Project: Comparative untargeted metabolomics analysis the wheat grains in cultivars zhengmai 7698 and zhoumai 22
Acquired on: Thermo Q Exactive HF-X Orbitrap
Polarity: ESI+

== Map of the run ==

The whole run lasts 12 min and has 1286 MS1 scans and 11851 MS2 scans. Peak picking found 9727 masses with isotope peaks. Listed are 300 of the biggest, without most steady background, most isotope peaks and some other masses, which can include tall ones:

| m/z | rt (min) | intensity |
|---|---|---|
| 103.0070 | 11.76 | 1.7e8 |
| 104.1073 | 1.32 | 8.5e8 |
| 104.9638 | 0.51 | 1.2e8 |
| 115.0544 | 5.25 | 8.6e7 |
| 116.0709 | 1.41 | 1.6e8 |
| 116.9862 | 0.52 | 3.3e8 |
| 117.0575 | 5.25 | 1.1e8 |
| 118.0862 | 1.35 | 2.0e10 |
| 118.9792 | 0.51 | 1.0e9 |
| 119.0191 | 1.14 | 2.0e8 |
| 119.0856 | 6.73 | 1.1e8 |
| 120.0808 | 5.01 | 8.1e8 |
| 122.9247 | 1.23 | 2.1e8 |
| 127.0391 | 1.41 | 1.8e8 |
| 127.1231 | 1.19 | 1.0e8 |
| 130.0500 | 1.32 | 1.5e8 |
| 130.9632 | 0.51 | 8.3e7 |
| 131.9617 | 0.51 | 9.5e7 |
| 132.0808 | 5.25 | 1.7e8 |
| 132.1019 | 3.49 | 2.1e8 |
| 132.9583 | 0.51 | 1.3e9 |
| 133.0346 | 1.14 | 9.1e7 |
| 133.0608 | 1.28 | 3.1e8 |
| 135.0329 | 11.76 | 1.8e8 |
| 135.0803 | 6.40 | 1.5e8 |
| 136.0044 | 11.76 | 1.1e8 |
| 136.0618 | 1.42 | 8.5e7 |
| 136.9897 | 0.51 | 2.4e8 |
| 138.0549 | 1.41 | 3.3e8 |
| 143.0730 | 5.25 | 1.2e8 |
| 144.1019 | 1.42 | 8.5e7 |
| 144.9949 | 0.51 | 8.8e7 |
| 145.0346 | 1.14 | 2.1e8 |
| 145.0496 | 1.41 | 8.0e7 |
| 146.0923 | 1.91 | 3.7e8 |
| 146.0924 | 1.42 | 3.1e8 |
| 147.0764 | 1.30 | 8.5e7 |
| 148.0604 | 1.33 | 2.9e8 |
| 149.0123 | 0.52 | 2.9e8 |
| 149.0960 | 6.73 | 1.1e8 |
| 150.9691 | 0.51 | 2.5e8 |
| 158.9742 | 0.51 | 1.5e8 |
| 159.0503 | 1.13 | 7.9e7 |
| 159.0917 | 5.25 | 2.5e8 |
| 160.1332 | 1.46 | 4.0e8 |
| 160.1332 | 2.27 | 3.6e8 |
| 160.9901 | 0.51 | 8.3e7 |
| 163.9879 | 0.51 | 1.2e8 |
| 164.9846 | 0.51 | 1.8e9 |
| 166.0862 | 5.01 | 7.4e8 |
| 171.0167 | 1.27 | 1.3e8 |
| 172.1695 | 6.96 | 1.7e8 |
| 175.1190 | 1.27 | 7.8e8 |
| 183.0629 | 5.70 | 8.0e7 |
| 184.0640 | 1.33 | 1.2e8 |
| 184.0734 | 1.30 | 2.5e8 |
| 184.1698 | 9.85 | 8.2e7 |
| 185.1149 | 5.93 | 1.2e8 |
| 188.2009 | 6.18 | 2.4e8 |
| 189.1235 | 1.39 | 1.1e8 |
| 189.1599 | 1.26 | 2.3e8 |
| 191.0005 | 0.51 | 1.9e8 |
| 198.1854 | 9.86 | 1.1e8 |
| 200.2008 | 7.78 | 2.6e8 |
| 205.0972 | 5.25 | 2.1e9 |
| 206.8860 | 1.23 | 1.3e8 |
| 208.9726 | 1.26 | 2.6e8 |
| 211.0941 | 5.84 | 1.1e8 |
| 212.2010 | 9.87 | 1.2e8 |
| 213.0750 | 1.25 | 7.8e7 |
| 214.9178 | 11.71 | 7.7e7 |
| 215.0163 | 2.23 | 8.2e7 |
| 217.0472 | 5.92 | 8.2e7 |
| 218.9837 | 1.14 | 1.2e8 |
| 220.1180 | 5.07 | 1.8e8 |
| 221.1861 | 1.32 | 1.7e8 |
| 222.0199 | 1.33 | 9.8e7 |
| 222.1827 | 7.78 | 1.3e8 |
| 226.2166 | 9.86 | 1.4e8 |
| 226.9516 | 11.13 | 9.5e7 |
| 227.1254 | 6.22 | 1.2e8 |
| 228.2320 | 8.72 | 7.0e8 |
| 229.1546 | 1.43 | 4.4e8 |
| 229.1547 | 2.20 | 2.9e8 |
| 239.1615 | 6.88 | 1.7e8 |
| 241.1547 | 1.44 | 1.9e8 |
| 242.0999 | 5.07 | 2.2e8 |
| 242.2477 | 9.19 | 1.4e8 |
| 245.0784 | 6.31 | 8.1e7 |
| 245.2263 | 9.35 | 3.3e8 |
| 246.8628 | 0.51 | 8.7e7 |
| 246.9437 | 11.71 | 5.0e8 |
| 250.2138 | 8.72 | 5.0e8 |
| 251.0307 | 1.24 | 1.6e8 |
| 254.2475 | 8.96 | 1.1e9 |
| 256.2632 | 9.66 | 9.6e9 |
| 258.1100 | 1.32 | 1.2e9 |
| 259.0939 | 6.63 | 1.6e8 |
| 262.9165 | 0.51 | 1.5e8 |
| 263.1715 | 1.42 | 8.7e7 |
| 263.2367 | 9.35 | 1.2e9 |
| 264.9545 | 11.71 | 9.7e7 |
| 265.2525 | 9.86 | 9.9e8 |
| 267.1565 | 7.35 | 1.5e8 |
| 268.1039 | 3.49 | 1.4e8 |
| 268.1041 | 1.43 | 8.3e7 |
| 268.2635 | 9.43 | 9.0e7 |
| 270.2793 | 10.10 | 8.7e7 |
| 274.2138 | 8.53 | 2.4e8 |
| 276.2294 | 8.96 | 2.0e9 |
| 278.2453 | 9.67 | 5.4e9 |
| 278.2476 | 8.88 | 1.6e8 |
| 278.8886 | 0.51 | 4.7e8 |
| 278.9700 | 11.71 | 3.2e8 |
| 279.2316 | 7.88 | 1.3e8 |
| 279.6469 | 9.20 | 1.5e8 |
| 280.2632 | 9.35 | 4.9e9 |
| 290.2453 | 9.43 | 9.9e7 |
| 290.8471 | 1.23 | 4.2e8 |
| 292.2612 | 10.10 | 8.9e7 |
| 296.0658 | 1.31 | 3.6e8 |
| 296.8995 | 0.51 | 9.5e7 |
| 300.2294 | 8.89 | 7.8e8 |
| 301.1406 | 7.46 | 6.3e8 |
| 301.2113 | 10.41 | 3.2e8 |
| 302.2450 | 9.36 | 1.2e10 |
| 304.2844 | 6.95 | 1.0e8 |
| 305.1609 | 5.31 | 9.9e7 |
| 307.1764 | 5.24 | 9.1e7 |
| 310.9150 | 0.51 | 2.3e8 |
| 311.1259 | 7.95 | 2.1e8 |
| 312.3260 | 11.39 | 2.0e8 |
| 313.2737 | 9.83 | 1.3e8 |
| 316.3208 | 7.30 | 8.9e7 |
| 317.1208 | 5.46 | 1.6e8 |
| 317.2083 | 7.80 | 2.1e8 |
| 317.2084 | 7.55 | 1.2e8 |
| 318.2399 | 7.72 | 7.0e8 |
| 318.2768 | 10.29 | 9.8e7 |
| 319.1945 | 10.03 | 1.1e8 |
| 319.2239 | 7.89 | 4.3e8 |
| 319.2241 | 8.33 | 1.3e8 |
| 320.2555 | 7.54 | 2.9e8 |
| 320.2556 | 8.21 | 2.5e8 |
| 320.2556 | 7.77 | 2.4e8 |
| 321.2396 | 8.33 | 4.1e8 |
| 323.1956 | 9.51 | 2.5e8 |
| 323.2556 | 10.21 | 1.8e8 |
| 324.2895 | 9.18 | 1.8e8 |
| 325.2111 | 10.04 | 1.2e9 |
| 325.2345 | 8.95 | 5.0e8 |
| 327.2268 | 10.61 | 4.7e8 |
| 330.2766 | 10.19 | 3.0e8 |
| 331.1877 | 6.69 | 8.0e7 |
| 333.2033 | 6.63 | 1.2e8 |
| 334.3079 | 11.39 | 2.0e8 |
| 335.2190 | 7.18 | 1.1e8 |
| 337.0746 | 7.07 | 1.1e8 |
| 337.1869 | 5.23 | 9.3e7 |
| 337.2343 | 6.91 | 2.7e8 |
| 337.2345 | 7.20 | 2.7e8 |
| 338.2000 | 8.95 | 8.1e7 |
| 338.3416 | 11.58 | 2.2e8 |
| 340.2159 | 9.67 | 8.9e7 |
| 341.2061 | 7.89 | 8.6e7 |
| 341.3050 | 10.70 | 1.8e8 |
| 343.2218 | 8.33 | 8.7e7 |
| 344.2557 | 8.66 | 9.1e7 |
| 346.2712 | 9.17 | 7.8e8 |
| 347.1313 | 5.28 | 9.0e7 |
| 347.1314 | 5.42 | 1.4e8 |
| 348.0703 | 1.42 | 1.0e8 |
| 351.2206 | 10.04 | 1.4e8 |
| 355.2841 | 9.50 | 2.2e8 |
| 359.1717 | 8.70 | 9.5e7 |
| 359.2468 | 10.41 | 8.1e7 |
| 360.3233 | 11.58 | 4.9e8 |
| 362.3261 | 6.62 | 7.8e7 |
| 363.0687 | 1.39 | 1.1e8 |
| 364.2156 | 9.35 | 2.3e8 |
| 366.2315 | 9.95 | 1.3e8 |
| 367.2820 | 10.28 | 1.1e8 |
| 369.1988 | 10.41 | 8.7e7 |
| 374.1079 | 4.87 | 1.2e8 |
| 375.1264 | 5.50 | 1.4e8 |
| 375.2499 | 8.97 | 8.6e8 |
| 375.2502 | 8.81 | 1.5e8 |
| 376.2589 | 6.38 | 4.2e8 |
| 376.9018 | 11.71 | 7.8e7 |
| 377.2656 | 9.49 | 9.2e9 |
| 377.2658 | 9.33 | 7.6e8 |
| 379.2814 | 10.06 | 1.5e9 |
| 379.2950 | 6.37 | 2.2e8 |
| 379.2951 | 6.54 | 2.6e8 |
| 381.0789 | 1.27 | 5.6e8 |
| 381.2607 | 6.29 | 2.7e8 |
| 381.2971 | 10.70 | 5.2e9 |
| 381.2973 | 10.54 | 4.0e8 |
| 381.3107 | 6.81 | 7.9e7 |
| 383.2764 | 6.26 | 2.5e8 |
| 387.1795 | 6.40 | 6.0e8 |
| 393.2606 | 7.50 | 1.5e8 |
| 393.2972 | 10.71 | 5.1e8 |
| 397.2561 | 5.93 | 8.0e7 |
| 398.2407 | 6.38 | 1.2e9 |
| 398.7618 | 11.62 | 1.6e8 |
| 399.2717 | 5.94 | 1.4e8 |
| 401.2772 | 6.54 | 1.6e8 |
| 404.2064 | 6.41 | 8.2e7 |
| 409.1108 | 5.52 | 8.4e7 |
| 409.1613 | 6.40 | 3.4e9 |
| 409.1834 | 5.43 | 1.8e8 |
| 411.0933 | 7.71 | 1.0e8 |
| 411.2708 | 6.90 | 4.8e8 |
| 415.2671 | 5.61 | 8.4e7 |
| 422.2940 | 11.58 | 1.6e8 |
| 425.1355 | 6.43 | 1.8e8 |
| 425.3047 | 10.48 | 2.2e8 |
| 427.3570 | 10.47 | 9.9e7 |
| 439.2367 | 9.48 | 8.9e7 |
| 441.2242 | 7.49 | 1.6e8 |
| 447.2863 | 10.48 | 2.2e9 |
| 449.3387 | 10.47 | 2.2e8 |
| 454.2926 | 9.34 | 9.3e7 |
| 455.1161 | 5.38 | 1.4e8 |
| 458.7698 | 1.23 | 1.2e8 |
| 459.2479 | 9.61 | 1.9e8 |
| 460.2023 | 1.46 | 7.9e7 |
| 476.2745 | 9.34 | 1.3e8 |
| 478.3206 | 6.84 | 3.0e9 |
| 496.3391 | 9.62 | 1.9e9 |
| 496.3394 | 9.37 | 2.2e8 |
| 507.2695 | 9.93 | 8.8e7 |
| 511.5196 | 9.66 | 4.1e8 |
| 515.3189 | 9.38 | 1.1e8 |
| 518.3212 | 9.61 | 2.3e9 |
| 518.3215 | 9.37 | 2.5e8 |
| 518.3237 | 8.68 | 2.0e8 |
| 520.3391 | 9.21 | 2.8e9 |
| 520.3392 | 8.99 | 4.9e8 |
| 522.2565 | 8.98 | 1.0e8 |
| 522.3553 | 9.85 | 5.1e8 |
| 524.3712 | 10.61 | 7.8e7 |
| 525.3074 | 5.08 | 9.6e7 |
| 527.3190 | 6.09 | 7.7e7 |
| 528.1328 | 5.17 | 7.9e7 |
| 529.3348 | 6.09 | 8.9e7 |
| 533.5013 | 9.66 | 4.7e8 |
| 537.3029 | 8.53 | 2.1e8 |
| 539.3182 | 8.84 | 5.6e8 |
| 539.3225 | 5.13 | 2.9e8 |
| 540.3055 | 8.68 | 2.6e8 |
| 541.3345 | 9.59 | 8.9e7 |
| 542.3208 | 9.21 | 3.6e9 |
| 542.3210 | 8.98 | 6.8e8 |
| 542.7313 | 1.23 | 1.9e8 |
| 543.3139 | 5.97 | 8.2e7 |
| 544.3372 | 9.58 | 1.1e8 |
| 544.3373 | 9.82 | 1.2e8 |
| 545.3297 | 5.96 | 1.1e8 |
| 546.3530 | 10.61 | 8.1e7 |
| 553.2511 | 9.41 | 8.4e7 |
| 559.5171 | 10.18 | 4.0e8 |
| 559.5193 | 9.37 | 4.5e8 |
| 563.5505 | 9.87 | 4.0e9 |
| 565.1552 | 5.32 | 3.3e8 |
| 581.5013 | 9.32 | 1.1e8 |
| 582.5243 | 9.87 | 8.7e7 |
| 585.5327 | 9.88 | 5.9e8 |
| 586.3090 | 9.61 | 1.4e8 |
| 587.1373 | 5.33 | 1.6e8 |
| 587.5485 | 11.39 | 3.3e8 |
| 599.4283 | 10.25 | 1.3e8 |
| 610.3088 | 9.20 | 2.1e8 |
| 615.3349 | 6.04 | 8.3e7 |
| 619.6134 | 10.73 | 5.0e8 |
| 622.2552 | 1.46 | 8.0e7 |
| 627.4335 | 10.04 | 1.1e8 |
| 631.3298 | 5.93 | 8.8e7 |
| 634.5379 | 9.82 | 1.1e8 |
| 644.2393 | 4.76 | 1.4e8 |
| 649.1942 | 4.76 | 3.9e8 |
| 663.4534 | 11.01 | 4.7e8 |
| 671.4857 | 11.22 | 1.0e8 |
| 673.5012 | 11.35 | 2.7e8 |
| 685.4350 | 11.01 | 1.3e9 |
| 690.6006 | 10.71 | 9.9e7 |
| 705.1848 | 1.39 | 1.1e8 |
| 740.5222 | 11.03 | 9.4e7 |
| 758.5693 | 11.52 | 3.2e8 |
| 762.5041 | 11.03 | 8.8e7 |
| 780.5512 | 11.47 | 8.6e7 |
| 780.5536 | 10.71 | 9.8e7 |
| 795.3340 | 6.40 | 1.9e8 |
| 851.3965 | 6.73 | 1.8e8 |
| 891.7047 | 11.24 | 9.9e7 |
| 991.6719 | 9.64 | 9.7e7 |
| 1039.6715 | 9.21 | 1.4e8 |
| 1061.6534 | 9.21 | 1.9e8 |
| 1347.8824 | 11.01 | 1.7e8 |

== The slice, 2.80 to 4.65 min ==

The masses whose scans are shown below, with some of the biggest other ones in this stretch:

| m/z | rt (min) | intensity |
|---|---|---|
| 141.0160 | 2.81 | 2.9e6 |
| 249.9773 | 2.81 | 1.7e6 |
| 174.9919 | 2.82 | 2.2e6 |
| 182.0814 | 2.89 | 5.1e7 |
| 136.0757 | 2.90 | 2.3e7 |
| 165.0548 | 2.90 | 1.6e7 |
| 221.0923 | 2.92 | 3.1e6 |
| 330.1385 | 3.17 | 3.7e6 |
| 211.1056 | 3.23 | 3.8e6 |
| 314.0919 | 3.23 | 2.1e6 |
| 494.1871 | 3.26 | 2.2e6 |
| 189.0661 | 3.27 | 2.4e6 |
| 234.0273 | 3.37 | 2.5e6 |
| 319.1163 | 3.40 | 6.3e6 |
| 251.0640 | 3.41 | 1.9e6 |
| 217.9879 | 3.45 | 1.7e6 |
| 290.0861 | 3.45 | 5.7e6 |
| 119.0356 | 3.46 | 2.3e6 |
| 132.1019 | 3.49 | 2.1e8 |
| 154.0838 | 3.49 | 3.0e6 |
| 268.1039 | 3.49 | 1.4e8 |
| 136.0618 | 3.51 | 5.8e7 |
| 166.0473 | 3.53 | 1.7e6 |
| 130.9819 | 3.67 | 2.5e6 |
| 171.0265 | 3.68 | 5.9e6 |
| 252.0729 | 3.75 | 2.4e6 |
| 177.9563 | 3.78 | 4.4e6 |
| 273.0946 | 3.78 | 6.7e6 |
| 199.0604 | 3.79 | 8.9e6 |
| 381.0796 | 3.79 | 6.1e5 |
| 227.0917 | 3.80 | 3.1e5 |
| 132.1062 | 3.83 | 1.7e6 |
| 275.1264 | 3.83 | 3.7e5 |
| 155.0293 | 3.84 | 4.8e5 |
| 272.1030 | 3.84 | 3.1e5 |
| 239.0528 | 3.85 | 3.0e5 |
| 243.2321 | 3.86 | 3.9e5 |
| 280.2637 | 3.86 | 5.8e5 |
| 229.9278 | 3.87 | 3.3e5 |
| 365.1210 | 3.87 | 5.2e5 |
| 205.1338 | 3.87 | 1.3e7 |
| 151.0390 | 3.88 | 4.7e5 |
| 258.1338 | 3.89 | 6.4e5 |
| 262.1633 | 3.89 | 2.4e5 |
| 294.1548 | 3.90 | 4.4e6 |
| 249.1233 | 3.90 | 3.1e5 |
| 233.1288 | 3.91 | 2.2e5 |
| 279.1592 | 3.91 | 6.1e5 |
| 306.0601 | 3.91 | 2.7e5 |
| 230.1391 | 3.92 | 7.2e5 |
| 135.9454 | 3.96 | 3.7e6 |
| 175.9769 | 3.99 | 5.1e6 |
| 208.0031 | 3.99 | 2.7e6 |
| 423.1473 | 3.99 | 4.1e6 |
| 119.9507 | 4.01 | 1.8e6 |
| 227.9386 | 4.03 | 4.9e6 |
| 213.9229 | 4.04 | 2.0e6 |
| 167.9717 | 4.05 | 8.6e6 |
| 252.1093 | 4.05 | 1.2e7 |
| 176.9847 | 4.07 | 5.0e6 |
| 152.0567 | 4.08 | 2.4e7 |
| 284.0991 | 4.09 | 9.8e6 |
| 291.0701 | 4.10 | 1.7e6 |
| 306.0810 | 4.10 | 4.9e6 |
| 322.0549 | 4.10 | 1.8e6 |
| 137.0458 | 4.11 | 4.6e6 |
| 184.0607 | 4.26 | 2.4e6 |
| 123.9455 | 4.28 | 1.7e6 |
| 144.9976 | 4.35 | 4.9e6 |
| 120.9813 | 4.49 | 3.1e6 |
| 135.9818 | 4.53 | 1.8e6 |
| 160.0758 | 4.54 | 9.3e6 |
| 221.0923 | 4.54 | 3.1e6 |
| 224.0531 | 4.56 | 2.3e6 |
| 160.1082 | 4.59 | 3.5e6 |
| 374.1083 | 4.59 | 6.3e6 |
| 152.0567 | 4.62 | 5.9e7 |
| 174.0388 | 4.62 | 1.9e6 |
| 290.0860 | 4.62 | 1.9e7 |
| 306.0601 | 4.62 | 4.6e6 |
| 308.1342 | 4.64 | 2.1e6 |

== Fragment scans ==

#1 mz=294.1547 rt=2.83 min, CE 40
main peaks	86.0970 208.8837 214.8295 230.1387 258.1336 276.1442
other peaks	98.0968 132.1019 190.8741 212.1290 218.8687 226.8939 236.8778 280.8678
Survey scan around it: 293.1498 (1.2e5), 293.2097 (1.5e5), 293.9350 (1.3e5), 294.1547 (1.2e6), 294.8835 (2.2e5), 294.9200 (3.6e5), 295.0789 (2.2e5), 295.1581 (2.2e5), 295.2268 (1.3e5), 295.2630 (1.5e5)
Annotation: Ion formula C12H24NO7+; adduct and structure open. Estimated probability 0.99.
Peaks: 86.0970 = C5H12N+; 98.0968 = C6H12N+; 132.1019 = C6H14NO2+; 212.1290 = C11H18NO3+; 230.1387 = C11H20NO4+ (loss of CH2O2 + H2O); 258.1336 = C12H20NO5+ (loss of 2 H2O); 276.1442 = C12H22NO6+ (loss of H2O)

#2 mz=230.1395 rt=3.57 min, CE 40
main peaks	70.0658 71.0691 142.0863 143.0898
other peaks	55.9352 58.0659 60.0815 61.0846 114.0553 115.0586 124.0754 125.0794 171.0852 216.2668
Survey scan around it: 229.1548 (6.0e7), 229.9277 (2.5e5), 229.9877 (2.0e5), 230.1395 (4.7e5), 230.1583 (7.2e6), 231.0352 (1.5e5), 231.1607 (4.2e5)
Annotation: This mass peaks at the same time as that of scan 1, whose fragments include this mass, so it may be a piece broken off in the ion source. Going by this scan only: Small ions: 142.0863 C7H12NO2+, 114.0553 C5H8NO2+, 70.0658 C4H8N+, 60.0815 C3H10N+, 58.0659 C3H8N+. Commonly read as 70.0658 (proline immonium), though other structures fit. The spectrum may be mixed.

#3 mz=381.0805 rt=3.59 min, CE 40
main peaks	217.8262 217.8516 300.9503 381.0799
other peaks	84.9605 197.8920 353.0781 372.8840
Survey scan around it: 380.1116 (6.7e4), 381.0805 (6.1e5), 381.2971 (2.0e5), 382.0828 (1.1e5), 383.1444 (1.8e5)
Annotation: Reads as inorganic or metal-containing ion. Estimated probability 0.65.

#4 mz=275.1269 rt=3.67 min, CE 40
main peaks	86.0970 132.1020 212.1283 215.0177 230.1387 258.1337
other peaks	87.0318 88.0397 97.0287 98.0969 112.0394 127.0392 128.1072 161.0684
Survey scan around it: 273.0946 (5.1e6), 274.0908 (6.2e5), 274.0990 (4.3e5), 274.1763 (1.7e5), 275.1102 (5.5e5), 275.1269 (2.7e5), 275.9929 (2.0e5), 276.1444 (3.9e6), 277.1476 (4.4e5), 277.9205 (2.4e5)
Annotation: Small ions: 132.1020 C6H14NO2+, 128.1072 C7H14NO+, 127.0392 C6H7O3+, 112.0394 C5H6NO2+, 98.0969 C6H12N+, 97.0287 C5H5O2+, 88.0397 C3H6NO2+, 86.0970 C5H12N+. Commonly read as 86.0970 (leucine or isoleucine immonium), though other structures fit. The spectrum may be mixed.

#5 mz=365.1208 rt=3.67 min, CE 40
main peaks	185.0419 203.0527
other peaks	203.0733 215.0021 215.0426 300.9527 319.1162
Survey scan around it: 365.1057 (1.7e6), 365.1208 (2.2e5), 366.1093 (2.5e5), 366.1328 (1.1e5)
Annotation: Tentative composition C16H22NaO8+. Estimated probability 0.60. The spectrum may be mixed.
Structure candidates for C16H22O8 [M+Na]+, most likely first: CC1=CCC2C(C=O)=COC(OC3OC(CO)C(O)C(O)C3O)C12 (0.07); Cc1coc(=O)c2c1C(OC1OC(CO)C(O)C(O)C1O)CC2C (0.07); not listed (0.86)
Peaks: 185.0419 = C6H10NaO5+; 203.0527 = C6H12NaO6+; 319.1162 = C15H20NaO6+ (loss of CH2O2)

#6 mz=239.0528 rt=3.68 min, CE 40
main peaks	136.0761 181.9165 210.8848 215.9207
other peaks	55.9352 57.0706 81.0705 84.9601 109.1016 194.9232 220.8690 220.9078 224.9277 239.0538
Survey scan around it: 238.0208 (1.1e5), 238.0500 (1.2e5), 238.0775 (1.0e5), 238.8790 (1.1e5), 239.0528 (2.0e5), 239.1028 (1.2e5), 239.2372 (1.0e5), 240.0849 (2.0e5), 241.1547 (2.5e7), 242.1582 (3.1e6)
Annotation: Small ions: 81.0705 C6H9+, 57.0706 C4H9+. The spectrum may be mixed.

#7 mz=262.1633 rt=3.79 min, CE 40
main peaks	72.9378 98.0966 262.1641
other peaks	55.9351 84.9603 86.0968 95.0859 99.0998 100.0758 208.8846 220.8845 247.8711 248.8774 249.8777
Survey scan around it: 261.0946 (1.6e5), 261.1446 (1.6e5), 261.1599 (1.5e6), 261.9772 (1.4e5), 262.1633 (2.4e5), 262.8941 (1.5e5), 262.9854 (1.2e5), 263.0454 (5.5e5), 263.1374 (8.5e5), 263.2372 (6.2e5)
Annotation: Small ions: 100.0758 C5H10NO+, 98.0966 C6H12N+, 95.0859 C7H11+, 86.0968 C5H12N+. Commonly read as 86.0968 (leucine or isoleucine immonium), though other structures fit. The spectrum may be mixed.

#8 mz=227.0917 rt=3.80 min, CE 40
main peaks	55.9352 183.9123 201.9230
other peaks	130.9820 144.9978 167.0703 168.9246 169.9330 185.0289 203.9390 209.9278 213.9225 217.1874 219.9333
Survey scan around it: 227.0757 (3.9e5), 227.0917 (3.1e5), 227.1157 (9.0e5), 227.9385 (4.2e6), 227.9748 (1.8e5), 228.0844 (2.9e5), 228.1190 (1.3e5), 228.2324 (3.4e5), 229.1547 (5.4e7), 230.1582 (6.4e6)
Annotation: Tentative composition C11H15O5+. This ion alone may not settle the call. Much of the strong signal is not assigned to this ion. The spectrum may be mixed.

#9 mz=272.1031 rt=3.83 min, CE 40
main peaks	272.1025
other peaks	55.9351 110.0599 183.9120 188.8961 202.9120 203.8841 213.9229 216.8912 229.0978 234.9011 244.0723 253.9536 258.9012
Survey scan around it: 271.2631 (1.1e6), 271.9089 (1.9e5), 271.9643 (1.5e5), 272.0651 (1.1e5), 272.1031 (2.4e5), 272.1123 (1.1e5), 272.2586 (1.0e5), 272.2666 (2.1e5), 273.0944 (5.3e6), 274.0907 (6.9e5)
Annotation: Losses from the precursor: C2H4 to 244.0723, HNCO to 229.0978. The spectrum may be mixed.

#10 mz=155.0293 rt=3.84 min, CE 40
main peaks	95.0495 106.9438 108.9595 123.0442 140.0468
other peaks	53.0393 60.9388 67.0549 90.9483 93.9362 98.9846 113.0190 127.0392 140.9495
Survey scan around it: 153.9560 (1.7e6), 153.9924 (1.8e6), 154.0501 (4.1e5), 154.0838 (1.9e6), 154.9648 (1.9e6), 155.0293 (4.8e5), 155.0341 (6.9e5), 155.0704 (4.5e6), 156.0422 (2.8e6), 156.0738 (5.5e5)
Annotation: Small ions: 95.0495 C6H7O+, 67.0549 C5H7+, 53.0393 C4H5+. The spectrum may be mixed.

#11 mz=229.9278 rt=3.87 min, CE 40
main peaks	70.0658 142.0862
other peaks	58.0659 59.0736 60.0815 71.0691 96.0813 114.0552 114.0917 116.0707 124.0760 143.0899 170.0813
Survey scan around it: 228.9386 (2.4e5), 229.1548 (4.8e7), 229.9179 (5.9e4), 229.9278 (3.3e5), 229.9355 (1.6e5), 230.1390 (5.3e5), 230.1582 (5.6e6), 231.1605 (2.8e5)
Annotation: Unassigned. The spectrum may be mixed.

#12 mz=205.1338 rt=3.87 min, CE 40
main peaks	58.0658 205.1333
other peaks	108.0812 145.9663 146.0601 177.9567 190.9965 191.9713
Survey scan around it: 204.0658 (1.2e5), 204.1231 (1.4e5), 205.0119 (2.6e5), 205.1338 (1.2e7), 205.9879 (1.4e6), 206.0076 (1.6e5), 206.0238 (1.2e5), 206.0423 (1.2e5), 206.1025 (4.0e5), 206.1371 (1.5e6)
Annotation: Likely formula C12H16N2O ([M+H]+, ion C12H17N2O+). Estimated probability 0.93.
Structure candidates for C12H16N2O [M+H]+, most likely first: N-Methylcytisine, CN1CC2CC(C1)c1cccc(=O)n1C2 (0.49); not listed (0.51)
Peaks: 58.0658 = C3H8N+; 205.1333 = C12H17N2O+ precursor

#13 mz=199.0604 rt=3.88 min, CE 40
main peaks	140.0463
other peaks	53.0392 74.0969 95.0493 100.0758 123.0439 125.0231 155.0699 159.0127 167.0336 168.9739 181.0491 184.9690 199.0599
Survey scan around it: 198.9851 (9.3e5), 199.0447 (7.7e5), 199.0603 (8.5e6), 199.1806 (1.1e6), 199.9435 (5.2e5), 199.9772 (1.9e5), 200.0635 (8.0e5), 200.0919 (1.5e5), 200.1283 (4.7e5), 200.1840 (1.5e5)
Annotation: [M+H]+ of C9H10O5; best candidate, uncertain: Syringic acid, COc1cc(C(=O)O)cc(OC)c1O. The call may need more than this one scan. Estimated probability 0.54.
Structure candidates for C9H10O5 [M+H]+, most likely first: Syringic acid, COc1cc(C(=O)O)cc(OC)c1O (0.54); not listed (0.46)
Peaks: 95.0493 = C6H7O+; 123.0439 = C7H7O2+ (loss of C2H4O3); 125.0231 = C6H5O3+ (loss of C3H6O2); 140.0463 = C7H8O3+•; 155.0699 = C8H11O3+ (loss of CO2); 181.0491 = C9H9O4+ (loss of H2O); 199.0599 = C9H11O5+ precursor

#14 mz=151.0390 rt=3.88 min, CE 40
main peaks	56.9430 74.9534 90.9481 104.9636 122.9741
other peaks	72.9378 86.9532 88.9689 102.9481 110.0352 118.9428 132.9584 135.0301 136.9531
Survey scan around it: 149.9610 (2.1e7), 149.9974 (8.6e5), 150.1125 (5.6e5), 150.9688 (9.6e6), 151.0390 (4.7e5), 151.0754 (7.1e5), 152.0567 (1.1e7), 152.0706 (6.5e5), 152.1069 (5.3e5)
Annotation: Ion formula C8H7O3+; adduct and structure open. May be an in-source fragment. Much of the strong signal is not assigned to this ion. The spectrum may be mixed.

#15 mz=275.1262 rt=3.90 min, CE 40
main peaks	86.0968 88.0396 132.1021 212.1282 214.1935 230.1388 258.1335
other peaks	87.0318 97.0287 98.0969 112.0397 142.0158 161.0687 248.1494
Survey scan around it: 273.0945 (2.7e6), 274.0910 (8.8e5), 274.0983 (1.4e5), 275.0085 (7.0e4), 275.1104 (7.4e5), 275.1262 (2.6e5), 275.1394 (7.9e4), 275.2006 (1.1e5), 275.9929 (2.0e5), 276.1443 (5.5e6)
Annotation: Small ions: 132.1021 C6H14NO2+, 112.0397 C5H6NO2+, 98.0969 C6H12N+, 97.0287 C5H5O2+, 88.0396 C3H6NO2+, 86.0968 C5H12N+. Commonly read as 86.0968 (leucine or isoleucine immonium), though other structures fit. The spectrum may be mixed.

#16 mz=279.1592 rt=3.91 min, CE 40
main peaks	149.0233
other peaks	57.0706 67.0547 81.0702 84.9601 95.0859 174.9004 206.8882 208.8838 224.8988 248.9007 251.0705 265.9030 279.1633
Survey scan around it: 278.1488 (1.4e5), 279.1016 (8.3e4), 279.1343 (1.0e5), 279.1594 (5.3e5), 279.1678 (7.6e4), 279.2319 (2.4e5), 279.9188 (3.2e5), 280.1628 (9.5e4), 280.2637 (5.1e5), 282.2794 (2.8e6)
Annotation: Ion formula C16H23O4+; adduct and structure open. Estimated probability 1.00. Likely class: Benzene and substituted derivatives.
Peaks: 57.0706 = C4H9+; 67.0547 = C5H7+; 81.0702 = C6H9+; 95.0859 = C7H11+; 149.0233 = C8H5O3+

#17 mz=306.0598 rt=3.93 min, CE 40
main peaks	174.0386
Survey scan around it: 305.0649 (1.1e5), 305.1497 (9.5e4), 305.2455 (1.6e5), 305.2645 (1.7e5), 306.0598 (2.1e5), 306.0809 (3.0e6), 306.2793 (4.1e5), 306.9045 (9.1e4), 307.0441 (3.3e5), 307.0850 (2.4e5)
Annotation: Tentative composition C10H13KN5O4+. This ion alone may not settle the call. Estimated probability 0.55. The spectrum may be mixed.

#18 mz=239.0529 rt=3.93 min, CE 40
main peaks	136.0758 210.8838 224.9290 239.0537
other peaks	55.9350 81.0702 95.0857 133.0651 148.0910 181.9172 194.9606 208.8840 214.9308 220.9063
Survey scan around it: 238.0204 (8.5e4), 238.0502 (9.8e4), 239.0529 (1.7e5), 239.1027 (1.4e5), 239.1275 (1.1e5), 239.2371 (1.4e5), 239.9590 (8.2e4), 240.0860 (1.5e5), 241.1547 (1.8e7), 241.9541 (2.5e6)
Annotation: Small ions: 81.0702 C6H9+. The spectrum may be mixed.

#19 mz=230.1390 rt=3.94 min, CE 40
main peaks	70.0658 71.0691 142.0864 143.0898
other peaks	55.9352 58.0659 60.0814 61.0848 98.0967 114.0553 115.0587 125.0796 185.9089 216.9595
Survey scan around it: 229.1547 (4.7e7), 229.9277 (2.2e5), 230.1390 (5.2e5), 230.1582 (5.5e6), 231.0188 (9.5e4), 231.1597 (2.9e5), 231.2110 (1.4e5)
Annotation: This mass peaks at the same time as that of scan 1, whose fragments include this mass, so it may be a piece formed before the scan. Without that clue: Ion formula C11H20NO4+; adduct and structure open. May be an in-source fragment. Estimated probability 0.94. The spectrum may be mixed.
Peaks: 58.0659 = C3H8N+; 60.0814 = C3H10N+; 70.0658 = C4H8N+; 98.0967 = C6H12N+; 114.0553 = C5H8NO2+; 142.0864 = C7H12NO2+ (loss of C4H8O2)

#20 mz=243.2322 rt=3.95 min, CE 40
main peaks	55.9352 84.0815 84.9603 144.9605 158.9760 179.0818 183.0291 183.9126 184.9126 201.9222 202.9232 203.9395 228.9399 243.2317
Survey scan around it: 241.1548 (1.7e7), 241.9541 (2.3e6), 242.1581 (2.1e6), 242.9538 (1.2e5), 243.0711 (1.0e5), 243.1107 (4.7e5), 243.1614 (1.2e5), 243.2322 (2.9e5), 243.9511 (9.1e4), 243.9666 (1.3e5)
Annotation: Reads as inorganic or metal-containing ion. Estimated probability 0.80. The spectrum may be mixed.

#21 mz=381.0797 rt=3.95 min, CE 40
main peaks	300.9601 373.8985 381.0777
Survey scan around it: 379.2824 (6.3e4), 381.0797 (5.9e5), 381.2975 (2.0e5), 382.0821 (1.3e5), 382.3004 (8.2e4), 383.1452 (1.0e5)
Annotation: Reads as inorganic or metal-containing ion. This scan alone may not settle the call. Estimated probability 0.78.

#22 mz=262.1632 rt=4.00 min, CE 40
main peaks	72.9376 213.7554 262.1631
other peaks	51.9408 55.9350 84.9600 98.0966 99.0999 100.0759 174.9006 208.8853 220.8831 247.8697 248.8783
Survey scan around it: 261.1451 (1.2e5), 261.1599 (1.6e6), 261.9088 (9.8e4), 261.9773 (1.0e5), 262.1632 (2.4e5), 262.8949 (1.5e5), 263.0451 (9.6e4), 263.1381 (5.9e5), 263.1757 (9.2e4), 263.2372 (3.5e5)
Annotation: Small ions: 100.0759 C5H10NO+, 98.0966 C6H12N+. The spectrum may be mixed.

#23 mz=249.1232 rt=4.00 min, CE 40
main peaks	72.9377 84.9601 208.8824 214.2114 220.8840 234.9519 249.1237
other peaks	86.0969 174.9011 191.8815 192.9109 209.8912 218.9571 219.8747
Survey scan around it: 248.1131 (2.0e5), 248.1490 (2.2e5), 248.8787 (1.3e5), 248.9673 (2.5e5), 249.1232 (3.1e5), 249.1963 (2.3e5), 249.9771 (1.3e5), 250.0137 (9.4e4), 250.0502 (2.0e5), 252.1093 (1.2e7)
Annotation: Reads as inorganic or metal-containing ion. Estimated probability 0.80. The spectrum may be mixed.

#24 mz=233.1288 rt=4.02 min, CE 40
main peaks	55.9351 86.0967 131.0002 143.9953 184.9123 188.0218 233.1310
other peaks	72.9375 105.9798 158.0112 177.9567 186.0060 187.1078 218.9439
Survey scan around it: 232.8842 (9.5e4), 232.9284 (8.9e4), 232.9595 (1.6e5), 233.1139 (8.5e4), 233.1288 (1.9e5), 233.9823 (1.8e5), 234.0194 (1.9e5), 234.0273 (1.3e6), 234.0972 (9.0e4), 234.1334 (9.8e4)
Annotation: Small ions: 86.0967 C5H12N+. Commonly read as 86.0967 (leucine or isoleucine immonium), though other structures fit. The spectrum may be mixed.

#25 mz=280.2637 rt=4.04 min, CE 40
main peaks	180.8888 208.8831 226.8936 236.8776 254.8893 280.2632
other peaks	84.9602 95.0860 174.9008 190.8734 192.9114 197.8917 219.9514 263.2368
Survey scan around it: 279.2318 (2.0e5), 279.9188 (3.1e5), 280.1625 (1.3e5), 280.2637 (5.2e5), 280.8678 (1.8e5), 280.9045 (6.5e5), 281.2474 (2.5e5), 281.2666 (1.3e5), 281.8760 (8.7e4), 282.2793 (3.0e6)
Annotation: Small ions: 95.0860 C7H11+. The spectrum may be mixed.

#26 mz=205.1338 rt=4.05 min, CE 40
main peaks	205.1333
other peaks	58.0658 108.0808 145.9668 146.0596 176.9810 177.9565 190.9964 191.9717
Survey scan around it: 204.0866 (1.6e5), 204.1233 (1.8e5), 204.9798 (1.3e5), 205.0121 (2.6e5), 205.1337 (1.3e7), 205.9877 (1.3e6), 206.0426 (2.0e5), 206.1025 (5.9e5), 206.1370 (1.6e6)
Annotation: Likely formula C12H16N2O ([M+H]+, ion C12H17N2O+). Estimated probability 0.93.
Structure candidates for C12H16N2O [M+H]+, most likely first: N-Methylcytisine, CN1CC2CC(C1)c1cccc(=O)n1C2 (0.49); not listed (0.51)
Peaks: 58.0658 = C3H8N+; 205.1333 = C12H17N2O+ precursor

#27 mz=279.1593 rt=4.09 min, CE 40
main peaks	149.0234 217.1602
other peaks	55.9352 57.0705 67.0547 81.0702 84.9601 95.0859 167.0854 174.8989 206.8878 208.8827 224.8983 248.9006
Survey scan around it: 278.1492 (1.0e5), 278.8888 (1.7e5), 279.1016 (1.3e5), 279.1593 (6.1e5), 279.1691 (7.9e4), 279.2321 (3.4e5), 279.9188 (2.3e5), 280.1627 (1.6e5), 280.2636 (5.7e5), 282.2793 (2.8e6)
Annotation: Ion formula C16H23O4+; adduct and structure open. Estimated probability 1.00. Likely class: Benzene and substituted derivatives.
Structure candidates for C16H22O4 [M+H]+, most likely first: Dibutyl phthalate, CCCCOC(=O)c1ccccc1C(=O)OCCCC (0.26); Diisobutyl phthalate, CC(C)COC(=O)c1ccccc1C(=O)OCC(C)C (0.06); 2-Methyl butyl propyl phthalate, CCCOC(=O)c1ccccc1C(=O)OCC(C)CC (0.04); Octyl hydrogen phthalate, CCCCCCCCOC(=O)c1ccccc1C(=O)O (0.03); not listed (0.61)
Peaks: 57.0705 = C4H9+; 67.0547 = C5H7+; 81.0702 = C6H9+; 95.0859 = C7H11+; 149.0234 = C8H5O3+; 167.0854 = C13H11+; 217.1602 = C15H21O+ (loss of CH2O3)

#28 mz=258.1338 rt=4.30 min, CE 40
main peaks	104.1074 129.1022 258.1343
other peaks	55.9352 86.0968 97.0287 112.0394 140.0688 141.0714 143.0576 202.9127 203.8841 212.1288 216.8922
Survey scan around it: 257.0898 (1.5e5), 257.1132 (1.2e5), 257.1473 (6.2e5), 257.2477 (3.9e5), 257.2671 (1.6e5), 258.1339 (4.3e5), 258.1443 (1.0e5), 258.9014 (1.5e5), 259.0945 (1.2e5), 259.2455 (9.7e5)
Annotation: This mass peaks at the same time as that of scan 1, whose fragments include this mass, so it may be a piece broken off in the ion source. From this scan alone: Ion formula C12H20NO5+; adduct and structure open. This ion alone may not settle the call. The spectrum may be mixed.

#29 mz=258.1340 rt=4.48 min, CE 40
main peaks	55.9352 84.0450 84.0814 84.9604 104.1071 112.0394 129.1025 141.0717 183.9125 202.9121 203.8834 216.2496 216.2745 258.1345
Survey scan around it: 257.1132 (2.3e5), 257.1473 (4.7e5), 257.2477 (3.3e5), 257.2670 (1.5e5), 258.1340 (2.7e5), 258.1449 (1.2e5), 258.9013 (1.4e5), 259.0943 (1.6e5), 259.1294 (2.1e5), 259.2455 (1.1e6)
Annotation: This mass peaks at the same time as that of scan 1, which has this ion among its fragments, so it may be a piece broken off in the ion source. Without that clue: Tentative composition C12H20NO5+. May be an in-source fragment. Much of the strong signal is not assigned to this ion. The spectrum may be mixed.

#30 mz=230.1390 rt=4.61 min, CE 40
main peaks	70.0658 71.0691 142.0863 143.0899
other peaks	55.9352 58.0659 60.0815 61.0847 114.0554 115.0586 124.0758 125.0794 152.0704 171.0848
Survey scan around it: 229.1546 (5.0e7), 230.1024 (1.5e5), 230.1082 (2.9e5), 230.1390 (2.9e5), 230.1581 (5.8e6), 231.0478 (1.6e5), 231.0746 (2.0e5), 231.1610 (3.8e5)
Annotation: This mass peaks at the same time as that of scan 1, which has this ion among its fragments, so it may be a piece broken off in the ion source. Without that clue: Tentative composition C11H20NO4+. May be an in-source fragment. Estimated probability 0.76. The spectrum may be mixed.
Peaks: 58.0659 = C3H8N+; 60.0815 = C3H10N+; 70.0658 = C4H8N+; 114.0554 = C5H8NO2+; 124.0758 = C7H10NO+; 142.0863 = C7H12NO2+ (loss of C4H8O2); 152.0704 = C8H10NO2+

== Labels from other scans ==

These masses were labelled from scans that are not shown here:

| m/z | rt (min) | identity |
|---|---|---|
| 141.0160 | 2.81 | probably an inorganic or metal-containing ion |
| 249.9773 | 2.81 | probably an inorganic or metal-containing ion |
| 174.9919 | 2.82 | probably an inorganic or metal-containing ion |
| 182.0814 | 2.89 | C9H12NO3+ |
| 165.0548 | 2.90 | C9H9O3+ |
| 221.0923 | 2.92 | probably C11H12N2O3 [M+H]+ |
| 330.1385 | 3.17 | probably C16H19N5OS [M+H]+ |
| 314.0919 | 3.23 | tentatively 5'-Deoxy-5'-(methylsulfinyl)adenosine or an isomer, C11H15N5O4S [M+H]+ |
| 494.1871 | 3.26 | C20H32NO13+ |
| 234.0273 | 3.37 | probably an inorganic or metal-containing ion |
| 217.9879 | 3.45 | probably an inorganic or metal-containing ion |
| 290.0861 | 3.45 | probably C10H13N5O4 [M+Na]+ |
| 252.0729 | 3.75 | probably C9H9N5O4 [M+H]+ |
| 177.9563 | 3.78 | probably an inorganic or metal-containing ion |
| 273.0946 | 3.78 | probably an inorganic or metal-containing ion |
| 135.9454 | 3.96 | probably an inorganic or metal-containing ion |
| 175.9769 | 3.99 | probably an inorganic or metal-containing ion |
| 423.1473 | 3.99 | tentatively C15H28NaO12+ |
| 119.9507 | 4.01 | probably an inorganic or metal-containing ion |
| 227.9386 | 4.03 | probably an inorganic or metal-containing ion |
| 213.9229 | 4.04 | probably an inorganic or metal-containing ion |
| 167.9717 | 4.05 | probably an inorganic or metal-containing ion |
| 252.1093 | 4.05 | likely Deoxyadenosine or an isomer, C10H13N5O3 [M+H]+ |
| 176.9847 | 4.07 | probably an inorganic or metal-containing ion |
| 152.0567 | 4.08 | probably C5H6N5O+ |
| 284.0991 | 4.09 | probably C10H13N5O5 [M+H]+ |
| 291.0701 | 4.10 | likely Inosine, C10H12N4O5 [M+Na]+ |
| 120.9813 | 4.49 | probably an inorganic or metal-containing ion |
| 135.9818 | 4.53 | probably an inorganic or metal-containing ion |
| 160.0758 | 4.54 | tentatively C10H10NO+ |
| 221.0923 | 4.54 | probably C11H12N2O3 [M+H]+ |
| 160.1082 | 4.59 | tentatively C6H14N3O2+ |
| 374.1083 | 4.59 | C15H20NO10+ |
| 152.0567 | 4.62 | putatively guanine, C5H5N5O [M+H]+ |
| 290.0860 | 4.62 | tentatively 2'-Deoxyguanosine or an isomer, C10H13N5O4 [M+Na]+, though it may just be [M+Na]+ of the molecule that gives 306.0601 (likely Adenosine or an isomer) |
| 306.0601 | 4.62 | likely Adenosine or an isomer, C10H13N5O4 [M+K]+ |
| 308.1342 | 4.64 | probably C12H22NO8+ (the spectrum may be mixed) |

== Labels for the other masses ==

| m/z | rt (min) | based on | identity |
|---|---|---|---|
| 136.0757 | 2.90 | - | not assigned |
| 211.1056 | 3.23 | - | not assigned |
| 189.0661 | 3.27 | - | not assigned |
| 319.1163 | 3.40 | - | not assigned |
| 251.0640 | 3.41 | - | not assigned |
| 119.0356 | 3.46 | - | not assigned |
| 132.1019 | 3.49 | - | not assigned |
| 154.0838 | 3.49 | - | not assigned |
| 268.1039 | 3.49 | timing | probably [M+H]+ of the molecule that gives 290.0861 (C10H13N5O4) |
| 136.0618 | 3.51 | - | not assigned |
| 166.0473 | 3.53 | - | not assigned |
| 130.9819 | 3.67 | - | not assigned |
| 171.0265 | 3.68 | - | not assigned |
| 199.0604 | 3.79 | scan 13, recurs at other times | tentatively Syringic acid, C9H10O5 [M+H]+ (perhaps background, or a peak's tail) |
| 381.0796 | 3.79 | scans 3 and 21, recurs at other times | probably an inorganic or metal-containing ion (perhaps background, or a peak's tail) |
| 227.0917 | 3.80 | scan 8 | tentatively C11H15O5+ (the spectrum may be mixed) |
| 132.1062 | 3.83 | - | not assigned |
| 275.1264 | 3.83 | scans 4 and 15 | not assigned |
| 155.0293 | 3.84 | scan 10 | not assigned |
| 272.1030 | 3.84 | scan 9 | not assigned |
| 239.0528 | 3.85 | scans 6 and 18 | not assigned |
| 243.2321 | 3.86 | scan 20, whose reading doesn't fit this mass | not assigned |
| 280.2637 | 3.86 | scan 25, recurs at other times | not assigned (perhaps background, or a peak's tail) |
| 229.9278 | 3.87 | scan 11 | not assigned |
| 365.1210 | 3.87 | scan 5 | tentatively C16H22NaO8+ (the spectrum may be mixed) |
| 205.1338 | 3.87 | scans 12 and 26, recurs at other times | probably C12H16N2O [M+H]+ (perhaps background, or a peak's tail) |
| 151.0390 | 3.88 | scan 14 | probably C8H7O3+ (the spectrum may be mixed) |
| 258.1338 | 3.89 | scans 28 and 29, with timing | C12H20NO5+, probably an in-source fragment of the molecule that gives 294.1548 (C12H24NO7+) |
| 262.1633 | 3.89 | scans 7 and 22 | not assigned |
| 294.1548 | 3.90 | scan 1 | C12H24NO7+ |
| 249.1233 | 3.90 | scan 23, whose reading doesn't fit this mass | not assigned |
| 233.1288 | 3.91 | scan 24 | not assigned |
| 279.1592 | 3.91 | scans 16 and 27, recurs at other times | C16H23O4+ (perhaps background, or a peak's tail) |
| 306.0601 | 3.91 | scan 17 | tentatively C10H13KN5O4+ (the spectrum may be mixed) |
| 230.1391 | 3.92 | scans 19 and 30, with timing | C11H20NO4+, probably an in-source fragment of the molecule that gives 294.1548 (C12H24NO7+) |
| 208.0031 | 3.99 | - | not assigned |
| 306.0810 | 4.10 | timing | probably [M+Na]+ of the molecule that gives 284.0991 (C10H13N5O5) |
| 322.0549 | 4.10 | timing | probably [M+K]+ of the molecule that gives 284.0991 (C10H13N5O5) |
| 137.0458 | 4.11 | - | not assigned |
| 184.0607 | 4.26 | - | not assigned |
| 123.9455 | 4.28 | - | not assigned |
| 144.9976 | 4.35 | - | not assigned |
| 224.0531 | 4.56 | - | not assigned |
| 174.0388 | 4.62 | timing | probably [M+Na]+ of the molecule that gives 152.0567 (putatively guanine) |

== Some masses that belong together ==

- At 3.45 min, 2 masses probably come from one molecule, C10H13N5O4: 290.0861 [M+Na]+ and 268.1039 [M+H]+.
- At 4.09 min, 3 masses probably come from one molecule, C10H13N5O5: 284.0991 [M+H]+, 306.0810 [M+Na]+ and 322.0549 [M+K]+.
- At 4.62 min, 2 masses probably come from one molecule, putatively guanine (C5H5N5O): 152.0567 [M+H]+ and 174.0388 [M+Na]+.